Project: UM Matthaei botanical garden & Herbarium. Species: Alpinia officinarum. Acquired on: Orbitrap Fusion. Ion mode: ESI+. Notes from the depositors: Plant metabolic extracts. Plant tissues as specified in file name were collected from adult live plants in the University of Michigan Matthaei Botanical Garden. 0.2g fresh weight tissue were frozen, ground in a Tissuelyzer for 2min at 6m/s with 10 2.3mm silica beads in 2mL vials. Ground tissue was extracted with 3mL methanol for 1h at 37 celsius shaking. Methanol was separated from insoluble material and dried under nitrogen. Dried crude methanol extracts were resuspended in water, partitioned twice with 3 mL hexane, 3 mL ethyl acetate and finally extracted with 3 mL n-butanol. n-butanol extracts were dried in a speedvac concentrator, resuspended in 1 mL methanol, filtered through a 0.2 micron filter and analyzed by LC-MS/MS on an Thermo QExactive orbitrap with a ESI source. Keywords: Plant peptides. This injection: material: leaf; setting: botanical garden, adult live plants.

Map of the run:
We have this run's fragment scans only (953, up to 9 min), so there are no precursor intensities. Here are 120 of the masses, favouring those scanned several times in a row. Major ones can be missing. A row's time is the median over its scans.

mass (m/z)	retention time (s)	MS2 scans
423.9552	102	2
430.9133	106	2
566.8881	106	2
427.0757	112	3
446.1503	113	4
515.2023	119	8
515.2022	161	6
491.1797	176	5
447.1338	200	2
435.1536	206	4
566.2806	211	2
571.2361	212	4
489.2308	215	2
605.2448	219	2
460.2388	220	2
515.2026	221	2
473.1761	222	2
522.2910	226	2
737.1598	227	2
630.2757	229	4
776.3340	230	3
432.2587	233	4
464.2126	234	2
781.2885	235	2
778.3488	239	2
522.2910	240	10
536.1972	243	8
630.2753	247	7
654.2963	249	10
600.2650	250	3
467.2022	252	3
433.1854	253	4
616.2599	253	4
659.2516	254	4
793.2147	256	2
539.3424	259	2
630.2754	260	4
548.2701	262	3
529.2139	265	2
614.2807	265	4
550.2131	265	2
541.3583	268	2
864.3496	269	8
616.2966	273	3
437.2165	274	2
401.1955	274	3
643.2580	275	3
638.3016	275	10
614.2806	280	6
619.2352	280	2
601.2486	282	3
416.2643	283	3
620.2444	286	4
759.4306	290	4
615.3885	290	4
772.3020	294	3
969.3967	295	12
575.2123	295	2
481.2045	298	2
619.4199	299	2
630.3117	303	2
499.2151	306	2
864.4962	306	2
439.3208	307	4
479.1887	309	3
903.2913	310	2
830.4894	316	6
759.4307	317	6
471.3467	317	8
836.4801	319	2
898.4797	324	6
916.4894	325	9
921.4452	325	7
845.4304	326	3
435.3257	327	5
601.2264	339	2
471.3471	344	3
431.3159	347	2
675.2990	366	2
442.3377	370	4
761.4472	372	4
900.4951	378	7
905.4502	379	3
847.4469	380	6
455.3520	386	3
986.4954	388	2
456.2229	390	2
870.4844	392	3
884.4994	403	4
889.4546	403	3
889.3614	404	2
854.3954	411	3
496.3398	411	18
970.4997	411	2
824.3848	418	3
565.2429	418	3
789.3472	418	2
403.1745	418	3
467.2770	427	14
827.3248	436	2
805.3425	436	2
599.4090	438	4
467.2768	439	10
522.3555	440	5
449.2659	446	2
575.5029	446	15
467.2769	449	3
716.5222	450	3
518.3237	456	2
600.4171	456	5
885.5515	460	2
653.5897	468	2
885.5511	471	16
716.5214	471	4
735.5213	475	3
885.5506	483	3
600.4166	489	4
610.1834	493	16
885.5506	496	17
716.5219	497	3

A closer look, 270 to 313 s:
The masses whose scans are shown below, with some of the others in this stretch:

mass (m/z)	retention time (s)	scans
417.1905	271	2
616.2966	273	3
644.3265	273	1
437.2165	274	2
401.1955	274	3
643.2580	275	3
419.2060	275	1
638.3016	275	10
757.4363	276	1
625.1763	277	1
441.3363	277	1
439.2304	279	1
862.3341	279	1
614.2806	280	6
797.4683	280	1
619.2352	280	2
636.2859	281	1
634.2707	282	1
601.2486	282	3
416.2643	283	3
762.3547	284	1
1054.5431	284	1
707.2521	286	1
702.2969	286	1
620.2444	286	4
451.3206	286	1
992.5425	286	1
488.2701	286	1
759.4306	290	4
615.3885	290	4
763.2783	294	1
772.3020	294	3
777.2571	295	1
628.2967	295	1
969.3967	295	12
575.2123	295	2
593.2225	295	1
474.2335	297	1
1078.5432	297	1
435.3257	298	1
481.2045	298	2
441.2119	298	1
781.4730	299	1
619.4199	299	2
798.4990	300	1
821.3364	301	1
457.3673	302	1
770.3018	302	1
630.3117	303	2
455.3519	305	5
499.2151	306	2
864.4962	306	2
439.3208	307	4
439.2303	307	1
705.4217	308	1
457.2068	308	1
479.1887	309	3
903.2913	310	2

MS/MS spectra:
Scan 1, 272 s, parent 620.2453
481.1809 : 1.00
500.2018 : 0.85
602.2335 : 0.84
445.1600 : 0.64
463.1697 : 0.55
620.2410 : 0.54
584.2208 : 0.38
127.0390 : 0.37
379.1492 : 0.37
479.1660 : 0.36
Mass differences fit H2O to 602.2335. Tentative formulas, best first: C29H38N3O12+, score 0.33.

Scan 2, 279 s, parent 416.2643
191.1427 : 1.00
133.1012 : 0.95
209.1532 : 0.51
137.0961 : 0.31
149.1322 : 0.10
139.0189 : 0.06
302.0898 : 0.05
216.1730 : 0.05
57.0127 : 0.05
C21H38NO7+; most likely C21H34O7 as [M+NH4]+. No structure assigned. Estimated probability 0.73.
Annotated peaks:
  133.1012 C10H13+
  137.0961 C9H13O+
  149.1322 C11H17+
  191.1427 C13H19O+
  209.1532 C13H21O2+

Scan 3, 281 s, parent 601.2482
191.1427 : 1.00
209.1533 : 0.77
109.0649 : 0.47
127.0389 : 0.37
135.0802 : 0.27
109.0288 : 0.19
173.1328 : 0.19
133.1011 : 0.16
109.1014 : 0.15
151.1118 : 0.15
C28H41O14+; most likely C28H40O14 as [M+H]+. No structure assigned. Estimated probability 0.85.
Annotated peaks:
  109.0288 C6H5O2+
  109.0649 C7H9O+
  109.1014 C8H13+
  127.0389 C6H7O3+
  133.1011 C10H13+
  135.0802 C9H11O+
  151.1118 C10H15O+
  173.1328 C13H17+
  191.1427 C13H19O+
  209.1533 C13H21O2+

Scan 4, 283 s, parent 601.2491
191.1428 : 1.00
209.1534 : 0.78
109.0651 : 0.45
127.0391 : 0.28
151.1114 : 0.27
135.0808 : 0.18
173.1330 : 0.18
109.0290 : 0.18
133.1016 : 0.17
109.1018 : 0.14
C28H41O14+; most likely C28H40O14 as [M+H]+. No structure assigned. Estimated probability 0.85.
Annotated peaks:
  109.0290 C6H5O2+
  109.0651 C7H9O+
  109.1018 C8H13+
  127.0391 C6H7O3+
  133.1016 C10H13+
  135.0808 C9H11O+
  151.1114 C10H15O+
  173.1330 C13H17+
  191.1428 C13H19O+
  209.1534 C13H21O2+

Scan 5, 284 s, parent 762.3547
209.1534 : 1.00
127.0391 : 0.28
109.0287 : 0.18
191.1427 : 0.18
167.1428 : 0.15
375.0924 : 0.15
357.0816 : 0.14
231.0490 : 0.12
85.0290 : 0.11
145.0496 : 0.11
Ion formula probably C35H56NO17+. Estimated probability 0.84.
Annotated peaks:
  85.0290 C4H5O2+
  109.0287 C6H5O2+
  127.0391 C6H7O3+
  145.0496 C6H9O4+
  167.1428 C11H19O+
  191.1427 C13H19O+
  209.1534 C13H21O2+
  357.0816 C15H17O10+
  375.0924 C15H19O11+

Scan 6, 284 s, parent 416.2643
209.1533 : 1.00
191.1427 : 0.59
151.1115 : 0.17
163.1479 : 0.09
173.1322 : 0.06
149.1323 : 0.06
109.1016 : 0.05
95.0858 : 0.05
C21H38NO7+; most likely C21H34O7 as [M+NH4]+. No structure assigned. Estimated probability 0.86.
Annotated peaks:
  95.0858 C7H11+
  109.1016 C8H13+
  149.1323 C11H17+
  151.1115 C10H15O+
  163.1479 C12H19+
  173.1322 C13H17+
  191.1427 C13H19O+
  209.1533 C13H21O2+

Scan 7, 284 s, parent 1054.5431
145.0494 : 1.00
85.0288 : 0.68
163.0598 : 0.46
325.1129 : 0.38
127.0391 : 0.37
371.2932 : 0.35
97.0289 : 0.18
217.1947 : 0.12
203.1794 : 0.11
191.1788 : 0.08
C49H84NO23+; most likely C49H80O23 as [M+NH4]+. No structure assigned. Estimated probability 0.79.
Annotated peaks:
  85.0288 C4H5O2+
  97.0289 C5H5O2+
  127.0391 C6H7O3+
  145.0494 C6H9O4+
  163.0598 C6H11O5+
  191.1788 C14H23+
  203.1794 C15H23+
  217.1947 C16H25+
  325.1129 C12H21O10+
  371.2932 C25H39O2+

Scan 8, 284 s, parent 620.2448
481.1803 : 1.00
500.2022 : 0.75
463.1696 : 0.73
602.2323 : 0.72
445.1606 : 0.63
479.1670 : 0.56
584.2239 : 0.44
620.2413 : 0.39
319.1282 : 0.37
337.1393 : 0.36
Mass differences fit 2 H2O to 584.2239. Tentative formulas, best first: C29H38N3O12+, score 0.32.

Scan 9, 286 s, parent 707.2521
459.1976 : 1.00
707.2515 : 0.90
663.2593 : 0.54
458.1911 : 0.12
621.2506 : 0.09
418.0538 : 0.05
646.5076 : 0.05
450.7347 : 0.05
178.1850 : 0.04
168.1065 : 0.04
Ion formula probably C32H44NaO16+. Estimated probability 0.74.
Annotated peaks:
  458.1911 C23H31NaO8+•
  459.1976 C23H32NaO8+
  621.2506 C29H42NaO13+ loss of C3H2O3
  707.2515 precursor

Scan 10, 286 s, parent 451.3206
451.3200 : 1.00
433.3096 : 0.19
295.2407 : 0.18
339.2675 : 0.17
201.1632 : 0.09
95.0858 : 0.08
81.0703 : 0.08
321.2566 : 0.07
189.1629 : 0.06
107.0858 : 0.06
The ion is C30H43O3+. Estimated probability 1.00.
Annotated peaks:
  81.0703 C6H9+
  95.0858 C7H11+
  107.0858 C8H11+
  201.1632 C15H21+
  321.2566 C24H33+
  339.2675 C24H35O+
  433.3096 C30H41O2+ loss of H2O
  451.3200 precursor

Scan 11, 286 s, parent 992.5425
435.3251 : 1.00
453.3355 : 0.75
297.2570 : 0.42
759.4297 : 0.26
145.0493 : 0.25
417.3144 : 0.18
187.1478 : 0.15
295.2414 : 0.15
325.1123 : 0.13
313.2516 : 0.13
The ion is C48H82NO20+. Estimated probability 0.91.
Annotated peaks:
  145.0493 C6H9O4+
  187.1478 C14H19+
  295.2414 C22H31+
  297.2570 C22H33+
  313.2516 C22H33O+
  325.1123 C12H21O10+
  417.3144 C30H41O+
  435.3251 C30H43O2+
  453.3355 C30H45O3+

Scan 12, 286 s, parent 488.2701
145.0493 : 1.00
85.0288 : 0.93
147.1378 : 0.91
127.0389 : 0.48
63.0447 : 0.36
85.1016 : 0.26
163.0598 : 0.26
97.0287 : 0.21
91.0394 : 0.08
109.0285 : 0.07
Ion formula probably C20H42NO12+. Another ion of the same compound would help confirm this. Estimated probability 0.86.
Annotated peaks:
  63.0447 C2H7O2+
  85.0288 C4H5O2+
  85.1016 C6H13+
  91.0394 C3H7O3+
  97.0287 C5H5O2+
  109.0285 C6H5O2+
  127.0389 C6H7O3+
  145.0493 C6H9O4+
  147.1378 C8H19O2+
  163.0598 C6H11O5+

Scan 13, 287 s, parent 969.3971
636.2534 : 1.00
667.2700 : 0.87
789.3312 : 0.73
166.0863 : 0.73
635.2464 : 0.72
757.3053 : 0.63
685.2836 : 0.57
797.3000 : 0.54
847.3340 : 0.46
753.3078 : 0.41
C47H61N4O18+; most likely C47H60N4O18 as [M+H]+. No structure assigned. This scan alone may not settle the call. Estimated probability 0.73.
Annotated peaks:
  166.0863 C9H12NO2+
  847.3340 C44H51N2O15+

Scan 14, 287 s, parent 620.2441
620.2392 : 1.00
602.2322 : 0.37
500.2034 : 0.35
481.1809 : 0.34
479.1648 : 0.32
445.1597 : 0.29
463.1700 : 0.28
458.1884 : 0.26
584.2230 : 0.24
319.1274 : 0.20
Mass differences fit 2 H2O to 584.2230.

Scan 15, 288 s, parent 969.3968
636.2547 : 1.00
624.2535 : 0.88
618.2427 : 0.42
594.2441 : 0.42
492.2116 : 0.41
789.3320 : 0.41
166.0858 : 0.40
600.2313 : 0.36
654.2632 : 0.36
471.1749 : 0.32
C47H61N4O18+; most likely C47H60N4O18 as [M+H]+. No structure assigned. Estimated probability 0.77.
Annotated peaks:
  166.0858 C9H12NO2+
  594.2441 C31H36N3O9+
  600.2313 C27H38NO14+
  636.2547 C33H38N3O10+
  654.2632 C27H44NO17+

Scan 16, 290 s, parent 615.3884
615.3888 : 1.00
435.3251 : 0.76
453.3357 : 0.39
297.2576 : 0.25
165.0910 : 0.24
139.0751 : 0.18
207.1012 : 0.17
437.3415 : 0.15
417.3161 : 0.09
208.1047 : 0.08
Ion formula probably C36H55O8+. Estimated probability 0.78.
Annotated peaks:
  139.0751 C8H11O2+
  165.0910 C10H13O2+
  207.1012 C12H15O3+
  297.2576 C22H33+
  417.3161 C30H41O+
  435.3251 C30H43O2+
  437.3415 C30H45O2+
  453.3357 C30H45O3+
  615.3888 precursor

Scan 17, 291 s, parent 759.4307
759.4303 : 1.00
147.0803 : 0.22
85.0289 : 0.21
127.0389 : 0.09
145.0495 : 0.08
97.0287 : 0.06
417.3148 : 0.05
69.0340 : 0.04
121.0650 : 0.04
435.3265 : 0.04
Mass differences fit C12H20O10 to 435.3265. Tentative formulas, best first: C42H63O12+, score 0.64. If right, neutral C42H62O12, [M+H]+. If C42H63O12+: fragment formulas: 435.3265 C30H43O2+, 417.3148 C30H41O+, 147.0803 C10H11O+, 145.0495 C6H9O4+, 127.0389 C6H7O3+, 121.0650 C8H9O+, 97.0287 C5H5O2+, 85.0289 C4H5O2+, 69.0340 C4H5O+.

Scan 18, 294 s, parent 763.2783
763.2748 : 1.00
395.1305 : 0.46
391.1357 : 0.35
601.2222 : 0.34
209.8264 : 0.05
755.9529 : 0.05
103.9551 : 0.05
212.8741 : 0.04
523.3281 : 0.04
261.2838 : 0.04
Ion formula probably C35H48NaO17+. Estimated probability 0.60.
Annotated peaks:
  391.1357 C18H24NaO8+
  763.2748 precursor

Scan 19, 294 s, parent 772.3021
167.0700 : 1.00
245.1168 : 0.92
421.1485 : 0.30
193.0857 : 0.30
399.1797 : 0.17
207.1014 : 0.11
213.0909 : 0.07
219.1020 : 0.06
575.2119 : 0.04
C35H50NO18+; most likely C35H46O18 as [M+NH4]+. No structure assigned. Estimated probability 0.96.
Annotated peaks:
  167.0700 C9H11O3+
  193.0857 C11H13O3+
  207.1014 C12H15O3+
  213.0909 C14H13O2+
  219.1020 C13H15O3+
  245.1168 C15H17O3+
  399.1797 C23H27O6+
  421.1485 C21H25O9+
  575.2119 C29H35O12+

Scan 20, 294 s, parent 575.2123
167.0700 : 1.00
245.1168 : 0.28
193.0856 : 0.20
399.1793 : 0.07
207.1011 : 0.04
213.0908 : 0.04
Ion formula probably C29H35O12+. Estimated probability 0.75.
Annotated peaks:
  167.0700 C9H11O3+
  193.0856 C11H13O3+
  207.1011 C12H15O3+
  213.0908 C14H13O2+
  245.1168 C15H17O3+
  399.1793 C23H27O6+

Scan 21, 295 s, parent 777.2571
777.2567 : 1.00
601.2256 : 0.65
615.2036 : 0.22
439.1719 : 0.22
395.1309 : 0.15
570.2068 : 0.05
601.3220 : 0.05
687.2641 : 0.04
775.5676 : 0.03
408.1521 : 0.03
Comes out with scan 19, and the two masses fit one molecule, C35H46O18, as [M+NH4]+ there and [M+Na]+ here. The ion is then C35H46NaO18+.
Annotated peaks:
  395.1309 C17H24NaO9+
  439.1719 C23H28NaO7+
  601.2256 C29H38NaO12+
  615.2036 C29H36NaO13+
  777.2567 precursor

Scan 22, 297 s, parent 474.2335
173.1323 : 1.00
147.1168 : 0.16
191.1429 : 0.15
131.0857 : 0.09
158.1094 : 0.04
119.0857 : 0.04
C22H36NO10+; most likely C22H32O10 as [M+NH4]+. No structure assigned. Estimated probability 0.94.
Annotated peaks:
  119.0857 C9H11+
  131.0857 C10H11+
  147.1168 C11H15+
  173.1323 C13H17+
  191.1429 C13H19O+

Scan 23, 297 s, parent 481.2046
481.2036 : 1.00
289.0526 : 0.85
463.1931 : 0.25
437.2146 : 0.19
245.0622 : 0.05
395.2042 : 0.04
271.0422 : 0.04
C22H34NaO10+; most likely C22H34O10 as [M+Na]+. No structure assigned. Estimated probability 0.99.
Annotated peaks:
  271.0422 C9H12NaO8+
  289.0526 C9H14NaO9+
  395.2042 C19H32NaO7+ loss of C3H2O3
  437.2146 C21H34NaO8+ loss of CO2
  463.1931 C22H32NaO9+ loss of H2O
  481.2036 precursor
Candidates for C22H34O10 [M+Na]+, with the chance of each:
  CC1=CC(O)CC(C)(C)C1C=CC(C)OC1OC(COC(=O)CC(=O)O)C(O)C(O)C1O (in silico): 0.10
  CC1=C(C=CC(C)O)C(C)(C)CC(OC2OC(COC(=O)CC(=O)O)C(O)C(O)C2O)C1 (in silico): 0.04
  not listed: 0.86

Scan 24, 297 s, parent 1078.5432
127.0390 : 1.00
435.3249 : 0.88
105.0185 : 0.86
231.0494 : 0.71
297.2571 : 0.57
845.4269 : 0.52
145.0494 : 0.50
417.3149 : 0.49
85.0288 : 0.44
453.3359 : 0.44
The ion is C51H84NO23+. Estimated probability 0.99.
Annotated peaks:
  85.0288 C4H5O2+
  105.0185 C3H5O4+
  127.0390 C6H7O3+
  145.0494 C6H9O4+
  231.0494 C9H11O7+
  297.2571 C22H33+
  417.3149 C30H41O+
  435.3249 C30H43O2+
  453.3359 C30H45O3+

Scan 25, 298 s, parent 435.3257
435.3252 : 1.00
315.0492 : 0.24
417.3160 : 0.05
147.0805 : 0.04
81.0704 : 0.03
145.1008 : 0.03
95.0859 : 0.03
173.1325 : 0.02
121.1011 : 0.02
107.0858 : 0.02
The ion is C30H43O2+. Possibly formed in the source.

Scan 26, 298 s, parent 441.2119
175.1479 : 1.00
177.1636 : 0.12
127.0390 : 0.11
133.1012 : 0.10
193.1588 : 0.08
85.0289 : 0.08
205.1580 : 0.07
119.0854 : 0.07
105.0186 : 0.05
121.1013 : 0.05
The ion is C22H33O9+. Estimated probability 0.99.
Annotated peaks:
  85.0289 C4H5O2+
  105.0186 C3H5O4+
  119.0854 C9H11+
  121.1013 C9H13+
  127.0390 C6H7O3+
  133.1012 C10H13+
  175.1479 C13H19+
  177.1636 C13H21+
  193.1588 C13H21O+
  205.1580 C14H21O+

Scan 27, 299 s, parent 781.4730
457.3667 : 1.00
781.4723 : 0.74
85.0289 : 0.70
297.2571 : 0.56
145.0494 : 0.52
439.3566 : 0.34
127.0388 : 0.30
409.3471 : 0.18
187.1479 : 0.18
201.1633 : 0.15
The ion is C42H69O13+. Estimated probability 0.98.
Annotated peaks:
  85.0289 C4H5O2+
  127.0388 C6H7O3+
  145.0494 C6H9O4+
  187.1479 C14H19+
  201.1633 C15H21+
  297.2571 C22H33+
  409.3471 C29H45O+
  439.3566 C30H47O2+
  457.3667 C30H49O3+
  781.4723 precursor

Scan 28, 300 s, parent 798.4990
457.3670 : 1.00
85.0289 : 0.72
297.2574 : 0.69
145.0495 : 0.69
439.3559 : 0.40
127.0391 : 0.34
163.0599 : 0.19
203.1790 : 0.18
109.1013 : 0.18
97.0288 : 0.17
C42H72NO13+; most likely C42H68O13 as [M+NH4]+. No structure assigned. Estimated probability 0.93. Class: Prenol lipids.
Annotated peaks:
  85.0289 C4H5O2+
  97.0288 C5H5O2+
  109.1013 C8H13+
  127.0391 C6H7O3+
  145.0495 C6H9O4+
  163.0599 C6H11O5+
  203.1790 C15H23+
  297.2574 C22H33+
  439.3559 C30H47O2+
  457.3670 C30H49O3+
Candidates for C42H68O13 [M+NH4]+, with the chance of each:
  CC1(C)CCC2(C(=O)O)CCC3(C)C(=CCC4C5(C)CCC(OC6OC(CO)C(OC7OC(CO)C(O)C(O)C7O)C(O)C6O)C(C)(C)C5CCC43C)C2C1: 0.05
  Acutoside a, CC1(C)CCC2(C(=O)O)CCC3(C)C(=CCC4C5(C)CCC(OC6OC(CO)C(O)C(O)C6OC6OC(CO)C(O)C(O)C6O)C(C)(C)C5CCC43C)C2C1: 0.05
  CC1(C)CCC2(C(=O)OC3OC(COC4OC(CO)C(O)C(O)C4O)C(O)C(O)C3O)CCC3(C)C(=CCC4C5(C)CCC(O)C(C)(C)C5CCC43C)C2C1: 0.05
  CC1(C)CCC2(C(=O)O)CCC3(C)C(=CCC4C5(C)CCC(OC6OC(COC7OC(CO)C(O)C(O)C7O)C(O)C(O)C6O)C(C)(C)C5CCC43C)C2C1: 0.03
  not listed: 0.82

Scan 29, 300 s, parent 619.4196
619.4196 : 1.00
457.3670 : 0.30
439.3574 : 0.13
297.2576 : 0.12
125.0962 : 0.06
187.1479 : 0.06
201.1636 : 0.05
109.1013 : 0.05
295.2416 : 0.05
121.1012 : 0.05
The ion is C36H59O8+. Estimated probability 1.00.
Annotated peaks:
  109.1013 C8H13+
  121.1012 C9H13+
  125.0962 C8H13O+
  187.1479 C14H19+
  201.1636 C15H21+
  295.2416 C22H31+
  297.2576 C22H33+
  439.3574 C30H47O2+
  457.3670 C30H49O3+
  619.4196 precursor

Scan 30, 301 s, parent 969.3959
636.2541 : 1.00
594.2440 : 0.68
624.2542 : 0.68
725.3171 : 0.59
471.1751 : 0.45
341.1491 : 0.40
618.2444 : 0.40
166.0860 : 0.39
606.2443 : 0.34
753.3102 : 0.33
C47H61N4O18+; most likely C47H60N4O18 as [M+H]+. No structure assigned. Estimated probability 0.78.
Annotated peaks:
  166.0860 C9H12NO2+
  341.1491 C19H21N2O4+
  594.2440 C31H36N3O9+
  606.2443 C32H36N3O9+
  618.2444 C33H36N3O9+
  624.2542 C32H38N3O10+

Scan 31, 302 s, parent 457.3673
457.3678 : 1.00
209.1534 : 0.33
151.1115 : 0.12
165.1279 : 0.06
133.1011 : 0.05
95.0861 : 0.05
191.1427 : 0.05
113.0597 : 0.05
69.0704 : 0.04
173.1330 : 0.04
The ion is C30H49O3+. Estimated probability 0.96.
Annotated peaks:
  69.0704 C5H9+
  95.0861 C7H11+
  113.0597 C6H9O2+
  133.1011 C10H13+
  151.1115 C10H15O+
  165.1279 C11H17O+
  173.1330 C13H17+
  191.1427 C13H19O+
  209.1534 C13H21O2+
  457.3678 precursor

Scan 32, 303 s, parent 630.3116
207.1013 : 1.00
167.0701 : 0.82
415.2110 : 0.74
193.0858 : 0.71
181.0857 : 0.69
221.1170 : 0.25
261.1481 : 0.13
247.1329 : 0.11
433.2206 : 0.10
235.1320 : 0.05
C30H48NO13+; most likely C30H44O13 as [M+NH4]+. No structure assigned. Estimated probability 0.98. Class: Diarylheptanoids.
Annotated peaks:
  167.0701 C9H11O3+
  181.0857 C10H13O3+
  193.0858 C11H13O3+
  207.1013 C12H15O3+
  221.1170 C13H17O3+
  235.1320 C14H19O3+
  247.1329 C15H19O3+
  261.1481 C16H21O3+
  433.2206 C24H33O7+

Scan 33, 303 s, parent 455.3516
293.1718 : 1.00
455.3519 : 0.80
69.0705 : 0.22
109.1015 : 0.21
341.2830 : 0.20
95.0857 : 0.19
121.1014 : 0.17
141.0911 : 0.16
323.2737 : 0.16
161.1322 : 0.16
The ion is C30H47O3+. Estimated probability 0.97.
Annotated peaks:
  69.0705 C5H9+
  95.0857 C7H11+
  109.1015 C8H13+
  121.1014 C9H13+
  141.0911 C8H13O2+
  161.1322 C12H17+
  323.2737 C24H35+
  341.2830 C24H37O+
  455.3519 precursor

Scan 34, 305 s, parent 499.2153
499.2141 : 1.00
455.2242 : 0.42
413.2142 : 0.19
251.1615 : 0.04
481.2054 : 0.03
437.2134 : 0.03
C22H36NaO11+; most likely C22H36O11 as [M+Na]+. No structure assigned. Estimated probability 0.92.
Annotated peaks:
  251.1615 C13H24NaO3+
  413.2142 C19H34NaO8+ loss of C3H2O3
  437.2134 C21H34NaO8+ loss of CH2O3
  455.2242 C21H36NaO9+ loss of CO2
  481.2054 C22H34NaO10+ loss of H2O
  499.2141 precursor

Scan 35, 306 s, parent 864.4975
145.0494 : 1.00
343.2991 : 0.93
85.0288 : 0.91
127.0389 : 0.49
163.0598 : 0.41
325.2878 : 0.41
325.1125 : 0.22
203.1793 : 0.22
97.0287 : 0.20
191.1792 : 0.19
C42H74NO17+; most likely C42H70O17 as [M+NH4]+. No structure assigned. Estimated probability 0.97.
Annotated peaks:
  85.0288 C4H5O2+
  97.0287 C5H5O2+
  127.0389 C6H7O3+
  145.0494 C6H9O4+
  163.0598 C6H11O5+
  191.1792 C14H23+
  203.1793 C15H23+
  325.1125 C12H21O10+
  325.2878 C24H37+
  343.2991 C24H39O+

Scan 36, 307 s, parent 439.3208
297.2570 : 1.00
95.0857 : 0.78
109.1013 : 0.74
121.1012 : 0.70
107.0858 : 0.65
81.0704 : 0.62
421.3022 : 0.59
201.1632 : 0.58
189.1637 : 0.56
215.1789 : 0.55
The ion is C29H43O3+. Estimated probability 0.99.
Annotated peaks:
  81.0704 C6H9+
  95.0857 C7H11+
  107.0858 C8H11+
  109.1013 C8H13+
  121.1012 C9H13+
  189.1637 C14H21+
  201.1632 C15H21+
  215.1789 C16H23+
  297.2570 C22H33+

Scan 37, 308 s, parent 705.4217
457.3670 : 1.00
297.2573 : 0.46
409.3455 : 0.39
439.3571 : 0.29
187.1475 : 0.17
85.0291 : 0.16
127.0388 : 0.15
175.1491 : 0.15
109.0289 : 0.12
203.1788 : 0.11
Ion formula probably C39H61O11+. Estimated probability 0.79.
Annotated peaks:
  85.0291 C4H5O2+
  109.0289 C6H5O2+
  127.0388 C6H7O3+
  175.1491 C13H19+
  187.1475 C14H19+
  203.1788 C15H23+
  297.2573 C22H33+
  409.3455 C29H45O+
  439.3571 C30H47O2+
  457.3670 C30H49O3+

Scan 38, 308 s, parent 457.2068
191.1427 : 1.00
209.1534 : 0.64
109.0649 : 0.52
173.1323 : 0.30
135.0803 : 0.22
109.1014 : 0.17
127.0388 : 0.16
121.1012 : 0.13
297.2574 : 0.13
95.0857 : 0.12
C22H33O10+; most likely C22H32O10 as [M+H]+. No structure assigned. Estimated probability 0.87.
Annotated peaks:
  95.0857 C7H11+
  109.0649 C7H9O+
  109.1014 C8H13+
  121.1012 C9H13+
  127.0388 C6H7O3+
  135.0803 C9H11O+
  173.1323 C13H17+
  191.1427 C13H19O+
  209.1534 C13H21O2+
Candidates for C22H32O10 [M+H]+, with the chance of each:
  CC1=CC(=O)CC(C)(C)C1C=CC(C)OC1OC(COC(=O)CC(=O)O)C(O)C(O)C1O (in silico): 0.08
  CC(=O)C=CC1=C(C)CC(OC2OC(COC(=O)CC(=O)O)C(O)C(O)C2O)CC1(C)C (in silico): 0.04
  not listed: 0.88

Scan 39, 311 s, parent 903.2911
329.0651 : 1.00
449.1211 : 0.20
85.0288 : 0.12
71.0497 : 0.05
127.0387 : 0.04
Small ions: 85.0288 C4H5O2+, 71.0497 C4H7O+.

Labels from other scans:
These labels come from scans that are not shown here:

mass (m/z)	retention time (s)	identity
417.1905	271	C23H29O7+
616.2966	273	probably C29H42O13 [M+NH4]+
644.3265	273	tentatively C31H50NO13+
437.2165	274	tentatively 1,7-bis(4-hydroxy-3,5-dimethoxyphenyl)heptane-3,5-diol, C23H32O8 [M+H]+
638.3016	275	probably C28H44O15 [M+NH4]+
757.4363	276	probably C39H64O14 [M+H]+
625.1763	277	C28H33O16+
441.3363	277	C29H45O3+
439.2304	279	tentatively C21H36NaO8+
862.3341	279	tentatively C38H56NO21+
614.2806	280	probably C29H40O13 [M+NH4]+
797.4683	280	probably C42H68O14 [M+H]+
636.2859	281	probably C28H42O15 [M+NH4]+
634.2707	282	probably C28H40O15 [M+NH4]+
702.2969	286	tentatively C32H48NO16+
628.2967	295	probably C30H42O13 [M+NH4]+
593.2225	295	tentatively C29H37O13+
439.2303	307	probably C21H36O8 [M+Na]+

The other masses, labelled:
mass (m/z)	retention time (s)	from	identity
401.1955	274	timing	probably [M+H-2H2O]+ of the molecule that gives 437.2165 (C23H32O8)
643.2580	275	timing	probably [M+Na]+ of the molecule that gives 638.3016 (C28H44O15)
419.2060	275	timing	probably [M+H-H2O]+ of the molecule that gives 437.2165 (C23H32O8)
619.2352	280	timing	probably [M+Na]+ of the molecule that gives 614.2806 (C29H40O13)
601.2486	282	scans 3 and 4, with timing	probably [M+H-H2O]+ of the molecule that gives 636.2859 (C28H42O15)
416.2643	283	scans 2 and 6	probably C21H34O7 [M+NH4]+
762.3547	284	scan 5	tentatively C35H56NO17+
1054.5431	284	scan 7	probably C49H80O23 [M+NH4]+
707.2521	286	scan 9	tentatively C32H44NaO16+
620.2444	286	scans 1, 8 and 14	unassigned
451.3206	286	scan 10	C30H43O3+
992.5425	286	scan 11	C48H82NO20+
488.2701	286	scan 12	tentatively C20H42NO12+
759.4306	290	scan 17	unassigned
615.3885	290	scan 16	tentatively C36H55O8+
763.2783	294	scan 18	tentatively C35H48NaO17+
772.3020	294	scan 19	probably C35H46O18 [M+NH4]+
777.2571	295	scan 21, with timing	probably [M+Na]+ of the molecule that gives 772.3020 (C35H46O18)
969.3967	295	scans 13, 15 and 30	probably C47H60N4O18 [M+H]+
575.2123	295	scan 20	tentatively C29H35O12+
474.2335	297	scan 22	probably C22H32O10 [M+NH4]+
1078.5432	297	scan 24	C51H84NO23+
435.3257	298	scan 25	probably C30H43O2+
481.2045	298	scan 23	probably C22H34O10 [M+Na]+
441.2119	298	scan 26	C22H33O9+
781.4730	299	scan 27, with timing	probably [M+H]+ of the molecule that gives 798.4990 (C42H68O13)
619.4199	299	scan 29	C36H59O8+
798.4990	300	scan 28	probably C42H68O13 [M+NH4]+
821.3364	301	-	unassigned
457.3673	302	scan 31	C30H49O3+
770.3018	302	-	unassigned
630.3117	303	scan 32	probably C30H44O13 [M+NH4]+
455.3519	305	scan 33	C30H47O3+
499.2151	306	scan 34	probably C22H36O11 [M+Na]+
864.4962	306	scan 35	probably C42H70O17 [M+NH4]+
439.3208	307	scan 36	C29H43O3+
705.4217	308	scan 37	tentatively C39H61O11+
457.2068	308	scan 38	probably C22H32O10 [M+H]+
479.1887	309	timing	probably [M+Na]+ of the molecule that gives 457.2068 (C22H32O10)
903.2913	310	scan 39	unassigned

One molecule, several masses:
- At 274 s, 3 masses probably come from one molecule, tentatively 1,7-bis(4-hydroxy-3,5-dimethoxyphenyl)heptane-3,5-diol (C23H32O8): 437.2165 [M+H]+, 419.2060 [M+H-H2O]+ and 401.1955 [M+H-2H2O]+.
- At 275 s, 2 masses probably come from one molecule, C28H44O15: 638.3016 [M+NH4]+ and 643.2580 [M+Na]+.
- At 280 s, 2 masses probably come from one molecule, C29H40O13: 614.2806 [M+NH4]+ and 619.2352 [M+Na]+.
- At 281 s, 2 masses probably come from one molecule, C28H42O15: 636.2859 [M+NH4]+ and 601.2486 [M+H-H2O]+.
- At 294 s, 2 masses probably come from one molecule, C35H46O18: 772.3020 [M+NH4]+ and 777.2571 [M+Na]+.
- At 300 s, 2 masses probably come from one molecule, C42H68O13: 798.4990 [M+NH4]+ and 781.4730 [M+H]+.
- At 308 s, 2 masses probably come from one molecule, C22H32O10: 457.2068 [M+H]+ and 479.1887 [M+Na]+.